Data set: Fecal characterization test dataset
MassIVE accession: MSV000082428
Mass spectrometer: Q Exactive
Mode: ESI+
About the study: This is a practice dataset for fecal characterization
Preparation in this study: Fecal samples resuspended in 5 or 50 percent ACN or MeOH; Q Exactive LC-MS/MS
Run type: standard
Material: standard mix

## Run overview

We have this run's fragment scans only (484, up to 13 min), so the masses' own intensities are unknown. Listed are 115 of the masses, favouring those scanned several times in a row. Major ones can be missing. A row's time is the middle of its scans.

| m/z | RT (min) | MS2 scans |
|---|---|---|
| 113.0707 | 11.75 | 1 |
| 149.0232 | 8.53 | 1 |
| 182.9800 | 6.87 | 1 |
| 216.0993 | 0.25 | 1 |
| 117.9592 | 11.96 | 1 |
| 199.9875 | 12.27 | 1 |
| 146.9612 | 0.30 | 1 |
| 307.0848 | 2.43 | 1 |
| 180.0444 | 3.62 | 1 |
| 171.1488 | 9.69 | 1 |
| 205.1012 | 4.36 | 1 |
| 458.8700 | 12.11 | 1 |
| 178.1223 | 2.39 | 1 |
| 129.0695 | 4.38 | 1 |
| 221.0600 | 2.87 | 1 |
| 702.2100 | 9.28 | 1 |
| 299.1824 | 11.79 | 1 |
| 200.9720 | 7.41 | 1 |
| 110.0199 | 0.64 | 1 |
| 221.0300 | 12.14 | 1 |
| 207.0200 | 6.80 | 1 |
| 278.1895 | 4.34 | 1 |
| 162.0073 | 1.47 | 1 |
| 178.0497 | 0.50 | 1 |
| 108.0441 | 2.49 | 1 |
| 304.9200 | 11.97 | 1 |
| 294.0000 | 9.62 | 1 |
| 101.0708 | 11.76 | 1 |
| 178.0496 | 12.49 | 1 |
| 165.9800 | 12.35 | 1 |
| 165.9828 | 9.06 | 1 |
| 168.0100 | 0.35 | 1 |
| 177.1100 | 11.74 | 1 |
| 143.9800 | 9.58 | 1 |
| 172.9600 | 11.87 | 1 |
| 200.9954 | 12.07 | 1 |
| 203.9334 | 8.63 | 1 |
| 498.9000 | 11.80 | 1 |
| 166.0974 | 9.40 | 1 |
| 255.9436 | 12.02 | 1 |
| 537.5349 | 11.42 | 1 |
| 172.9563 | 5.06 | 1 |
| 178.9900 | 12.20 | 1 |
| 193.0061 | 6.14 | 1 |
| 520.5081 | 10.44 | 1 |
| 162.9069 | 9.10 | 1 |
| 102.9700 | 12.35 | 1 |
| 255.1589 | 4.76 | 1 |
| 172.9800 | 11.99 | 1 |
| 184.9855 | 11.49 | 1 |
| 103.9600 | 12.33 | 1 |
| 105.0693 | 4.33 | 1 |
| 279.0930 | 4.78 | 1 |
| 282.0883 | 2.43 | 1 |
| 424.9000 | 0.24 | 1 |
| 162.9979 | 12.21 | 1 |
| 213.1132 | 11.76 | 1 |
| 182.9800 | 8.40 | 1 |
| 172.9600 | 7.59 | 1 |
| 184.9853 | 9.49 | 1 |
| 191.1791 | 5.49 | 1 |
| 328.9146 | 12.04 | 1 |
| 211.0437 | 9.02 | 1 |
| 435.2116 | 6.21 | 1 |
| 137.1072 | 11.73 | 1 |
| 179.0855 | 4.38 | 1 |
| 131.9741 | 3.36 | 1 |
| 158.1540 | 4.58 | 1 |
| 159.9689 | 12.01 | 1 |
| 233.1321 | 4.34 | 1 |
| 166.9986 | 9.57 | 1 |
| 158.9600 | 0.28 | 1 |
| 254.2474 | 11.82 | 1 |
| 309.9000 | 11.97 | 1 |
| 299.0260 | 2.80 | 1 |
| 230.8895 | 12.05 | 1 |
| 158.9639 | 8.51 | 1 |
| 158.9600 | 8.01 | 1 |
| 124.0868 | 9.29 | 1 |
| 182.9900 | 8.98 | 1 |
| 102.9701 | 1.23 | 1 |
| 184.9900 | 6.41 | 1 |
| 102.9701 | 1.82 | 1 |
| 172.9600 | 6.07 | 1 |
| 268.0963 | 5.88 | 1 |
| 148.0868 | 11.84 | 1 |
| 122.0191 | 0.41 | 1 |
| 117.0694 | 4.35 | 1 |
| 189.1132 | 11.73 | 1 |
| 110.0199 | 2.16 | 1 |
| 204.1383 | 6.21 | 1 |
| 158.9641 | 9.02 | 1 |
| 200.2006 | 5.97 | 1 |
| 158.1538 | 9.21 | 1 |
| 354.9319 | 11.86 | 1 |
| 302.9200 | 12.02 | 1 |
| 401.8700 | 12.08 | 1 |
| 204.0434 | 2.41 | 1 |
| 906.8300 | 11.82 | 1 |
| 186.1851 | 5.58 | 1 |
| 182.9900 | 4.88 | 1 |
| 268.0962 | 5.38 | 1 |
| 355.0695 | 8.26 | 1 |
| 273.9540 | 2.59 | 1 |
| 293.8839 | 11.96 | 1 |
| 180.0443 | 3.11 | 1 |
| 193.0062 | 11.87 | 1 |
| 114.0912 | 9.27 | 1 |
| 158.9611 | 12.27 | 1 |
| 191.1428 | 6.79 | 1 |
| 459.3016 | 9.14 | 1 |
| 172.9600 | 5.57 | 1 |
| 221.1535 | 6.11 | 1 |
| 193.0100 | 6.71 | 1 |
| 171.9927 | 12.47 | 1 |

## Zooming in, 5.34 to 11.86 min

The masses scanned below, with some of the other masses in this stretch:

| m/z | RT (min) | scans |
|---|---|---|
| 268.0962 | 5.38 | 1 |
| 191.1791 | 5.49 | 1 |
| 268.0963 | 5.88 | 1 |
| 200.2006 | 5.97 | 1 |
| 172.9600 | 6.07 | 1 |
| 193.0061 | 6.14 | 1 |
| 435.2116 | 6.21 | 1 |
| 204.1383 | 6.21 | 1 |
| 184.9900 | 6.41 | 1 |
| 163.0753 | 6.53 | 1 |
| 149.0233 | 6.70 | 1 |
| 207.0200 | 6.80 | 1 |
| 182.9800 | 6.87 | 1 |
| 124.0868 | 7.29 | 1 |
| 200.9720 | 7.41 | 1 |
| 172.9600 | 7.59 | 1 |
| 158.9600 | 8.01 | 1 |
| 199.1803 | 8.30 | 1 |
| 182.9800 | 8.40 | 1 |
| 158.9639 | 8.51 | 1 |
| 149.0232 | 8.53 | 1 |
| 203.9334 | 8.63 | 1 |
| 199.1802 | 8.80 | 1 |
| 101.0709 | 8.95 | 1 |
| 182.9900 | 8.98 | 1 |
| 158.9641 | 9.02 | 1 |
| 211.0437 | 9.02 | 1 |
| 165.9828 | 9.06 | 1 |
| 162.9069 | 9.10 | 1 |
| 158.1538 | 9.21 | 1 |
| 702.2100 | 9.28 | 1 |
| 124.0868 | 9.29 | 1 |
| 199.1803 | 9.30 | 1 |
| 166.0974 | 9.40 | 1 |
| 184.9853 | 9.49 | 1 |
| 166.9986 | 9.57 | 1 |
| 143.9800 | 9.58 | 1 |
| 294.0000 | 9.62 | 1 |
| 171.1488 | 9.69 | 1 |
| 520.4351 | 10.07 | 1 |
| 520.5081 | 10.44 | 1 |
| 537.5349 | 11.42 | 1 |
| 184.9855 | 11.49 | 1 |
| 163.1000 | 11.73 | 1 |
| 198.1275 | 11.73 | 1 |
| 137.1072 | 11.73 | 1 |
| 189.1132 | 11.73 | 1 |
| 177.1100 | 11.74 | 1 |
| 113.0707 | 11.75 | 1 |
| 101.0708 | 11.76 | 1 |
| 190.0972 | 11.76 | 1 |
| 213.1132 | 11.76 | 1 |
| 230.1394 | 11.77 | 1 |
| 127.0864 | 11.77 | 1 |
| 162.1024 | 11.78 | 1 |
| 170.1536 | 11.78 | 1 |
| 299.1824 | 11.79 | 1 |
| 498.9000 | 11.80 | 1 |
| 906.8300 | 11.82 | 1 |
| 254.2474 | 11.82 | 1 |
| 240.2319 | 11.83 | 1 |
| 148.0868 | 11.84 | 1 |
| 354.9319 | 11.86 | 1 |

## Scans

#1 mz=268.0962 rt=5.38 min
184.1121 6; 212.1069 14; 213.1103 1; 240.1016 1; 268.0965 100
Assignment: Ion formula C16H14NO3+; adduct and structure open. Class: Coumarins and derivatives.
Assigned peaks: 268.0965 C16H14NO3+ (precursor); 240.1016 C15H14NO2+ loss of CO; 212.1069 C14H14NO+ loss of C2O2; 184.1121 C13H14N+ loss of C3O3

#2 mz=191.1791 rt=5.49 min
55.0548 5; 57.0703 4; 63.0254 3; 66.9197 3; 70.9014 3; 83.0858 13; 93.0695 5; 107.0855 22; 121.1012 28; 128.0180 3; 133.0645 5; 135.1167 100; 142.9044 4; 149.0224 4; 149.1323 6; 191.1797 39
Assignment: Ion formula C14H23+; adduct and structure open.
Assigned peaks: 191.1797 C14H23+ (precursor); 149.1323 C11H17+ loss of C3H6; 135.1167 C10H15+ loss of C4H8; 121.1012 C9H13+ loss of C5H10; 107.0855 C8H11+ loss of C6H12; 93.0695 C7H9+ loss of C7H14; 83.0858 C6H11+; 55.0548 C4H7+

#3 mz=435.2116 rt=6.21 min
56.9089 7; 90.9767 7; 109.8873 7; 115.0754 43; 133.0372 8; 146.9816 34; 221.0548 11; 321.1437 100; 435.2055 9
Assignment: Ion C18H37NaO8P+, likely [M+Na]+ of C18H37O8P; structure open.
Ranked candidates for C18H37O8P [M+Na]+: bis(2-butoxyethyl) 2-(4-oxobutoxy)ethyl phosphate, CCCCOCCOP(=O)(OCCOCCCC)OCCOCCCC=O, p=0.11; CCCCOCCOP(=O)(OCCOCCCC)OCCOC(=O)CCC (in silico), p=0.08; CCCCOCCOP(=O)(OCCOCCCC)OCCOC(=O)C(C)C (in silico), p=0.03; other, p=0.78
Assigned peaks: 321.1437 C12H27NaO6P+; 221.0548 C6H15NaO5P+; 146.9816 C2H5NaO4P+; 115.0754 C6H11O2+

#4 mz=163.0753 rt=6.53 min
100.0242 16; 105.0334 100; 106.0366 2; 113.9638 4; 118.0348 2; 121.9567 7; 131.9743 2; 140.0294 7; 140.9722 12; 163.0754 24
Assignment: Ion formula C10H11O2+; adduct and structure open.
Assigned peaks: 163.0754 C10H11O2+ (precursor); 105.0334 C7H5O+ loss of C3H6O

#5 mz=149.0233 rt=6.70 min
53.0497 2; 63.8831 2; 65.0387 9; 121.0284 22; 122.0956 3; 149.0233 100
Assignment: Ion formula C8H5O3+; adduct and structure open.
Assigned peaks: 149.0233 C8H5O3+ (precursor); 121.0284 C7H5O2+ loss of CO; 65.0387 C5H5+ loss of C3O3

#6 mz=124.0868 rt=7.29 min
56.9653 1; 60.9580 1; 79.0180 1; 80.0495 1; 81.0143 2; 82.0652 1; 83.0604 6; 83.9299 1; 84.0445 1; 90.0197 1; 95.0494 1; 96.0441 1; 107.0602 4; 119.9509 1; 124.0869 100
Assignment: Ion formula C6H10N3+; adduct and structure open.
Assigned peaks: 124.0869 C6H10N3+ (precursor); 107.0602 C6H7N2+ loss of NH3; 83.0604 C4H7N2+ loss of C2H3N; 82.0652 C5H8N+ loss of CH2N2; 80.0495 C5H6N+ loss of CH4N2

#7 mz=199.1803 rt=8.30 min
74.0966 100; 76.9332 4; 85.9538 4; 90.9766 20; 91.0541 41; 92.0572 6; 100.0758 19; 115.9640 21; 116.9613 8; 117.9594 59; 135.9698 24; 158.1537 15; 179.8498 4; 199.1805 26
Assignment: Ion C11H23N2O+, likely [M+H]+ of C11H22N2O; structure open. Class: Organic carbonic acids and derivatives.
Ranked candidates for C11H22N2O [M+H]+: 3-cyclohexyl-1,1-diethylurea, CCN(CC)C(=O)NC1CCCCC1, p=0.38; other, p=0.62
Assigned peaks: 199.1805 C11H23N2O+ (precursor); 158.1537 C9H20NO+ loss of C2H3N; 100.0758 C5H10NO+ loss of C6H13N; 91.0541 C7H7+; 74.0966 C4H12N+

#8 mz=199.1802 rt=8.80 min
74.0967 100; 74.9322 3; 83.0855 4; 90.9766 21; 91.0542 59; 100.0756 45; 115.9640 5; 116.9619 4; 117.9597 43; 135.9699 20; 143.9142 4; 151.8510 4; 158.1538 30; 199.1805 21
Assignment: Ion C11H23N2O+, likely [M+H]+ of C11H22N2O; structure open. Class: Organic carbonic acids and derivatives.
Ranked candidates for C11H22N2O [M+H]+: 3-cyclohexyl-1,1-diethylurea, CCN(CC)C(=O)NC1CCCCC1, p=0.38; other, p=0.62
Assigned peaks: 199.1805 C11H23N2O+ (precursor); 158.1538 C9H20NO+ loss of C2H3N; 100.0756 C5H10NO+ loss of C6H13N; 91.0542 C7H7+; 83.0855 C6H11+; 74.0967 C4H12N+

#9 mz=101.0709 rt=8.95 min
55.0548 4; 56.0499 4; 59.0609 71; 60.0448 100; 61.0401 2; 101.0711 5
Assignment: Ion formula probably C4H9N2O+.
Assigned peaks: 101.0711 C4H9N2O+ (precursor); 60.0448 C2H6NO+ loss of C2H3N; 59.0609 C2H7N2+ loss of C2H2O; 56.0499 C3H6N+ loss of CH3NO

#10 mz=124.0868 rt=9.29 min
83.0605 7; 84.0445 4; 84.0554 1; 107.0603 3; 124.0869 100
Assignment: Ion formula C6H10N3+; adduct and structure open. Class: Diazines.
Assigned peaks: 124.0869 C6H10N3+ (precursor); 107.0603 C6H7N2+ loss of NH3; 84.0554 C3H6N3+ loss of C3H4; 83.0605 C4H7N2+ loss of C2H3N

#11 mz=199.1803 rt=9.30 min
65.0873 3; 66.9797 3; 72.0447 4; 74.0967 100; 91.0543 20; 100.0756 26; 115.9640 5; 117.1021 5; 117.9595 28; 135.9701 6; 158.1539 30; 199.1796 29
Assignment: Ion C11H23N2O+, likely [M+H]+ of C11H22N2O; structure open.
Ranked candidates for C11H22N2O [M+H]+: 3-cyclohexyl-1,1-diethylurea, CCN(CC)C(=O)NC1CCCCC1, p=0.38; other, p=0.62
Assigned peaks: 199.1796 C11H23N2O+ (precursor); 158.1539 C9H20NO+ loss of C2H3N; 117.1021 C5H13N2O+ loss of C6H10; 100.0756 C5H10NO+ loss of C6H13N; 91.0543 C7H7+; 74.0967 C4H12N+; 72.0447 C3H6NO+

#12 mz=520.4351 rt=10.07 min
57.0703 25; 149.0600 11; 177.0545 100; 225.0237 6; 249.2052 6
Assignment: Ion formula C32H58NO4+; adduct and structure open. Class: Cinnamic acids and derivatives.
Ranked candidates for C32H54O4 [M+NH4]+: Docosyl trans-ferulate, CCCCCCCCCCCCCCCCCCCCCCOC(=O)C=Cc1ccc(O)c(OC)c1, p=0.22; other, p=0.78
Assigned peaks: 249.2052 C13H29O4+; 177.0545 C10H9O3+; 149.0600 C9H9O2+; 57.0703 C4H9+

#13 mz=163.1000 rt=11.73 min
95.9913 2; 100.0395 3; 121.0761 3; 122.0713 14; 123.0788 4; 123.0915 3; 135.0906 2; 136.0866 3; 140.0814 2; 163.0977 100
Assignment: Ion formula C8H11N4+; adduct and structure open.
Assigned peaks: 163.0977 C8H11N4+ (precursor); 136.0866 C7H10N3+ loss of HCN; 123.0915 C7H11N2+ loss of CN2; 123.0788 C6H9N3+•; 122.0713 C6H8N3+ loss of C2H3N; 121.0761 C7H9N2+ loss of CH2N2

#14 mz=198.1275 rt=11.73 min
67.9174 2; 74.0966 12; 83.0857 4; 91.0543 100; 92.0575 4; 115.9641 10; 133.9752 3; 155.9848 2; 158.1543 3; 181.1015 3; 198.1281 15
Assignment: Ion formula C14H16N+; adduct and structure open. Class: Benzene and substituted derivatives.
Assigned peaks: 198.1281 C14H16N+ (precursor); 91.0543 C7H7+

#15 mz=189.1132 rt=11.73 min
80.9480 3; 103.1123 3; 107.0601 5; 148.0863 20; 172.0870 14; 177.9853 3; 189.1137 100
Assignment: Ion formula C10H13N4+; adduct and structure open. May be an in-source fragment.
Assigned peaks: 189.1137 C10H13N4+ (precursor); 172.0870 C10H10N3+ loss of NH3; 148.0863 C8H10N3+ loss of C2H3N; 107.0601 C6H7N2+ loss of C4H6N2

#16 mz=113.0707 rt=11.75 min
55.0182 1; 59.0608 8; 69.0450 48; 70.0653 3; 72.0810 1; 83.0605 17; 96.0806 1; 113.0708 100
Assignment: Ion formula C5H9N2O+; adduct and structure open. Class: Azoles.
Assigned peaks: 113.0708 C5H9N2O+ (precursor); 83.0605 C4H7N2+ loss of CH2O; 70.0653 C4H8N+ loss of HNCO; 69.0450 C3H5N2+ loss of C2H4O; 59.0608 C2H7N2+ loss of C3H2O

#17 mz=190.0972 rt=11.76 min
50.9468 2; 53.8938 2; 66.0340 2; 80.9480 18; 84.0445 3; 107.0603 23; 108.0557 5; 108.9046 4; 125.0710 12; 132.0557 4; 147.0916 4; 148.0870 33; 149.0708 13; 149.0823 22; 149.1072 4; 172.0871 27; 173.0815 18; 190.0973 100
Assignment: Ion formula C10H12N3O+; adduct and structure open.
Assigned peaks: 190.0973 C10H12N3O+ (precursor); 172.0871 C10H10N3+ loss of H2O; 149.0708 C8H9N2O+ loss of C2H3N; 148.0870 C8H10N3+ loss of C2H2O; 147.0916 C9H11N2+ loss of HNCO; 132.0557 C7H6N3+ loss of C3H6O; 125.0710 C6H9N2O+ loss of C4H3N; 108.0557 C5H6N3+ loss of C5H6O; 107.0603 C6H7N2+ loss of C4H5NO; 84.0445 C4H6NO+; 66.0340 C4H4N+

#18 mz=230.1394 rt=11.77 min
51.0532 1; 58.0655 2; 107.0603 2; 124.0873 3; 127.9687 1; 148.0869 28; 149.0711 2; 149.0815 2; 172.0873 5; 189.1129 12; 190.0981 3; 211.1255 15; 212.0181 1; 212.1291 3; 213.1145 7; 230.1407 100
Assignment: Ion formula C12H16N5+; adduct and structure open. Class: Diazines.
Assigned peaks: 230.1407 C12H16N5+ (precursor); 189.1129 C10H13N4+ loss of C2H3N; 172.0873 C10H10N3+ loss of C2H6N2; 149.0815 C7H9N4+ loss of C5H7N; 148.0869 C8H10N3+ loss of C4H6N2; 124.0873 C6H10N3+; 107.0603 C6H7N2+; 58.0655 C3H8N+

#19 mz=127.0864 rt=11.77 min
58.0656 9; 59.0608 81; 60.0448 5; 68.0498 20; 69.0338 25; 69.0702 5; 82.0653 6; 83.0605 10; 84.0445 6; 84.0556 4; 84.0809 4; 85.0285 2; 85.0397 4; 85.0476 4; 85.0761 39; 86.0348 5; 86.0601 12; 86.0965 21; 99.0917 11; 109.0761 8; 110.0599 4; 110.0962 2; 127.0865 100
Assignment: Ion formula C6H11N2O+; adduct and structure open.
Assigned peaks: 127.0865 C6H11N2O+ (precursor); 110.0599 C6H8NO+ loss of NH3; 109.0761 C6H9N2+ loss of H2O; 99.0917 C5H11N2+ loss of CO; 86.0601 C4H8NO+ loss of C2H3N; 85.0761 C4H9N2+ loss of C2H2O; 85.0397 C3H5N2O+ loss of C3H6; 84.0809 C5H10N+ loss of HNCO; 84.0445 C4H6NO+ loss of C2H5N; 83.0605 C4H7N2+ loss of C2H4O; 82.0653 C5H8N+ loss of CH3NO; 69.0702 C5H9+ loss of CH2N2O; 69.0338 C4H5O+ loss of C2H6N2; 68.0498 C4H6N+ loss of C2H5NO; 60.0448 C2H6NO+ loss of C4H5N; 59.0608 C2H7N2+ loss of C4H4O; 58.0656 C3H8N+ loss of C3H3NO

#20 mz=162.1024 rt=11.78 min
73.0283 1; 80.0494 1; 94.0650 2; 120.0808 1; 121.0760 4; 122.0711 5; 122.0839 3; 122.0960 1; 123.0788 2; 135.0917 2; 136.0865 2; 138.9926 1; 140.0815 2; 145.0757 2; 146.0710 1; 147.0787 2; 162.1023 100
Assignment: Ion formula C9H12N3+; adduct and structure open.
Assigned peaks: 162.1023 C9H12N3+ (precursor); 147.0787 C8H9N3+•; 146.0710 C8H8N3+ loss of CH4; 145.0757 C9H9N2+ loss of NH3; 136.0865 C7H10N3+ loss of C2H2; 135.0917 C8H11N2+ loss of HCN; 123.0788 C6H9N3+•; 122.0960 C8H12N+ loss of CN2; 122.0839 C7H10N2+•; 122.0711 C6H8N3+ loss of C3H4; 121.0760 C7H9N2+ loss of C2H3N; 120.0808 C8H10N+ loss of CH2N2; 94.0650 C6H8N+ loss of C3H4N2; 80.0494 C5H6N+ loss of C4H6N2

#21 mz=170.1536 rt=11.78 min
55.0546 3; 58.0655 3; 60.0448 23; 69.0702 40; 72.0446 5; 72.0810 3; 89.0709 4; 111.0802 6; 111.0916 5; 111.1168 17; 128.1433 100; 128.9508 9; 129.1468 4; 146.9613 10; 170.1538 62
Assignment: Ion formula C10H20NO+; adduct and structure open.
Assigned peaks: 170.1538 C10H20NO+ (precursor); 128.1433 C8H18N+ loss of C2H2O; 111.1168 C8H15+ loss of C2H5NO; 111.0802 C7H11O+ loss of C3H9N; 72.0446 C3H6NO+ loss of C7H14; 69.0702 C5H9+; 60.0448 C2H6NO+

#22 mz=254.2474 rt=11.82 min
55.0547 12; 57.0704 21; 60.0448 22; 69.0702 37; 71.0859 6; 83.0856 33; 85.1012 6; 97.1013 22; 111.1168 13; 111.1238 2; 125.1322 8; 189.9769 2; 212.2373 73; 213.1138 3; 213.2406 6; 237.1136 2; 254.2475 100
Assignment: Ion formula C16H32NO+; adduct and structure open.
Assigned peaks: 254.2475 C16H32NO+ (precursor); 212.2373 C14H30N+ loss of C2H2O; 125.1322 C9H17+; 111.1168 C8H15+; 97.1013 C7H13+; 85.1012 C6H13+; 83.0856 C6H11+; 71.0859 C5H11+; 69.0702 C5H9+; 60.0448 C2H6NO+; 57.0704 C4H9+; 55.0547 C4H7+

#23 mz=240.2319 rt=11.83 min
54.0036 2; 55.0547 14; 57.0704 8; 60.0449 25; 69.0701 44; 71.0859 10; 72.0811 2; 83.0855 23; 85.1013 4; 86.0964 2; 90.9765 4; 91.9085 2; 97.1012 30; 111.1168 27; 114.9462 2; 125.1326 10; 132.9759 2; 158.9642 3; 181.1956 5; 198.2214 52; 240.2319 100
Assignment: Ion formula C15H30NO+; adduct and structure open.
Assigned peaks: 240.2319 C15H30NO+ (precursor); 198.2214 C13H28N+ loss of C2H2O; 181.1956 C13H25+ loss of C2H5NO; 125.1326 C9H17+; 111.1168 C8H15+; 97.1012 C7H13+; 86.0964 C5H12N+; 85.1013 C6H13+; 83.0855 C6H11+; 72.0811 C4H10N+; 71.0859 C5H11+; 69.0701 C5H9+; 60.0449 C2H6NO+; 57.0704 C4H9+; 55.0547 C4H7+

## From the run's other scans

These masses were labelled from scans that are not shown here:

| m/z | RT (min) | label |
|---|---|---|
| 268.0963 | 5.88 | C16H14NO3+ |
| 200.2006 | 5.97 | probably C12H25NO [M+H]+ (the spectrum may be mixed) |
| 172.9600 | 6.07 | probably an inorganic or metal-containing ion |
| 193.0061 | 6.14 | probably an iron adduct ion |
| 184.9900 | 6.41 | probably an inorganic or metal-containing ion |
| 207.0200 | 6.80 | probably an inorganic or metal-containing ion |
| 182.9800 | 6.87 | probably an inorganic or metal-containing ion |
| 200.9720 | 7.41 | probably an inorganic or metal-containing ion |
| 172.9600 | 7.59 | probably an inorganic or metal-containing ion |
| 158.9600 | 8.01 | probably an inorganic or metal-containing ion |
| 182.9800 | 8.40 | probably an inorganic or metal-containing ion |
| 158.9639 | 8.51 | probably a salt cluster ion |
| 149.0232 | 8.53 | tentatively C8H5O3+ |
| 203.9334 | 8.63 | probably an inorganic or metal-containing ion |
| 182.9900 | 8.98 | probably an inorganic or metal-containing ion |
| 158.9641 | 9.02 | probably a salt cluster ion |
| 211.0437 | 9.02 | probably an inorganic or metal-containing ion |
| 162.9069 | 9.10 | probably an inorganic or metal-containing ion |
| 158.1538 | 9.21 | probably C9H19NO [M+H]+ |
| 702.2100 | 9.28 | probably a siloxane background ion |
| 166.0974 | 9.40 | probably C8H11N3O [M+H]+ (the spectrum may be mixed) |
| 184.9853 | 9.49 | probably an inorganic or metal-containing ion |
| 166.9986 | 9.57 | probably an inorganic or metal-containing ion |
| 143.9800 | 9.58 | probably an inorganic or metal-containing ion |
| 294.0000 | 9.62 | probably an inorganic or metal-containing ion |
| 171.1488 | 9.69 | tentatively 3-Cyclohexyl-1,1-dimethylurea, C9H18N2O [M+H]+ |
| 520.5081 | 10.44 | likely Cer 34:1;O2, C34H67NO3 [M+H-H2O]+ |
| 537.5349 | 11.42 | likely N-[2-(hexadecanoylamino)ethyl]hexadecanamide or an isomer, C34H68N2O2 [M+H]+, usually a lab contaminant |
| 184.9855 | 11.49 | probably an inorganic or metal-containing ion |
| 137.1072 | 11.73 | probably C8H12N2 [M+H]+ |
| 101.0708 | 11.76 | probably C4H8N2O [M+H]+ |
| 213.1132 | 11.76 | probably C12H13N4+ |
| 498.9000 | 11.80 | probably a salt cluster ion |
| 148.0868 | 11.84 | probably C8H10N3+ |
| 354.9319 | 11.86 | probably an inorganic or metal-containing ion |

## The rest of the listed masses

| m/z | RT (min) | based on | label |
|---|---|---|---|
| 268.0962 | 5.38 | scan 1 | C16H14NO3+ |
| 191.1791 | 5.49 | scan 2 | C14H23+ |
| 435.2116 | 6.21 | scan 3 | probably C18H37O8P [M+Na]+ |
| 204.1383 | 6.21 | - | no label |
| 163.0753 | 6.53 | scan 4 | C10H11O2+ |
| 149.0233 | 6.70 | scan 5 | C8H5O3+ |
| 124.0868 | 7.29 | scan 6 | C6H10N3+ |
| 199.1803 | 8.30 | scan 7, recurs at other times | probably C11H22N2O [M+H]+ (perhaps background, or a peak's tail) |
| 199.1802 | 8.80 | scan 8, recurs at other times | probably C11H22N2O [M+H]+ (perhaps background, or a peak's tail) |
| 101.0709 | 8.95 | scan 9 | tentatively C4H9N2O+ |
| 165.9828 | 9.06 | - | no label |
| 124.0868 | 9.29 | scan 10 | C6H10N3+ |
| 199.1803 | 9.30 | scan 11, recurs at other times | probably C11H22N2O [M+H]+ (perhaps background, or a peak's tail) |
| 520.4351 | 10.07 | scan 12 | C32H58NO4+ |
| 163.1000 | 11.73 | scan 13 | C8H11N4+ |
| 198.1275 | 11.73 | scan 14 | C14H16N+ |
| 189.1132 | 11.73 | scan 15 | C10H13N4+ |
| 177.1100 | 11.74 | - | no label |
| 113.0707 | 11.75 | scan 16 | C5H9N2O+ |
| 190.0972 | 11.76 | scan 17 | C10H12N3O+ |
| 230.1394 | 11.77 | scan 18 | C12H16N5+ |
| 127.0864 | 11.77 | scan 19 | C6H11N2O+ |
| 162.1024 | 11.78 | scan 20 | C9H12N3+ |
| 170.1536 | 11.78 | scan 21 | C10H20NO+ |
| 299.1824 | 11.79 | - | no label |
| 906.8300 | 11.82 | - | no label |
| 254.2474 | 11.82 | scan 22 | C16H32NO+ |
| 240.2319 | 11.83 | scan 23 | C15H30NO+ |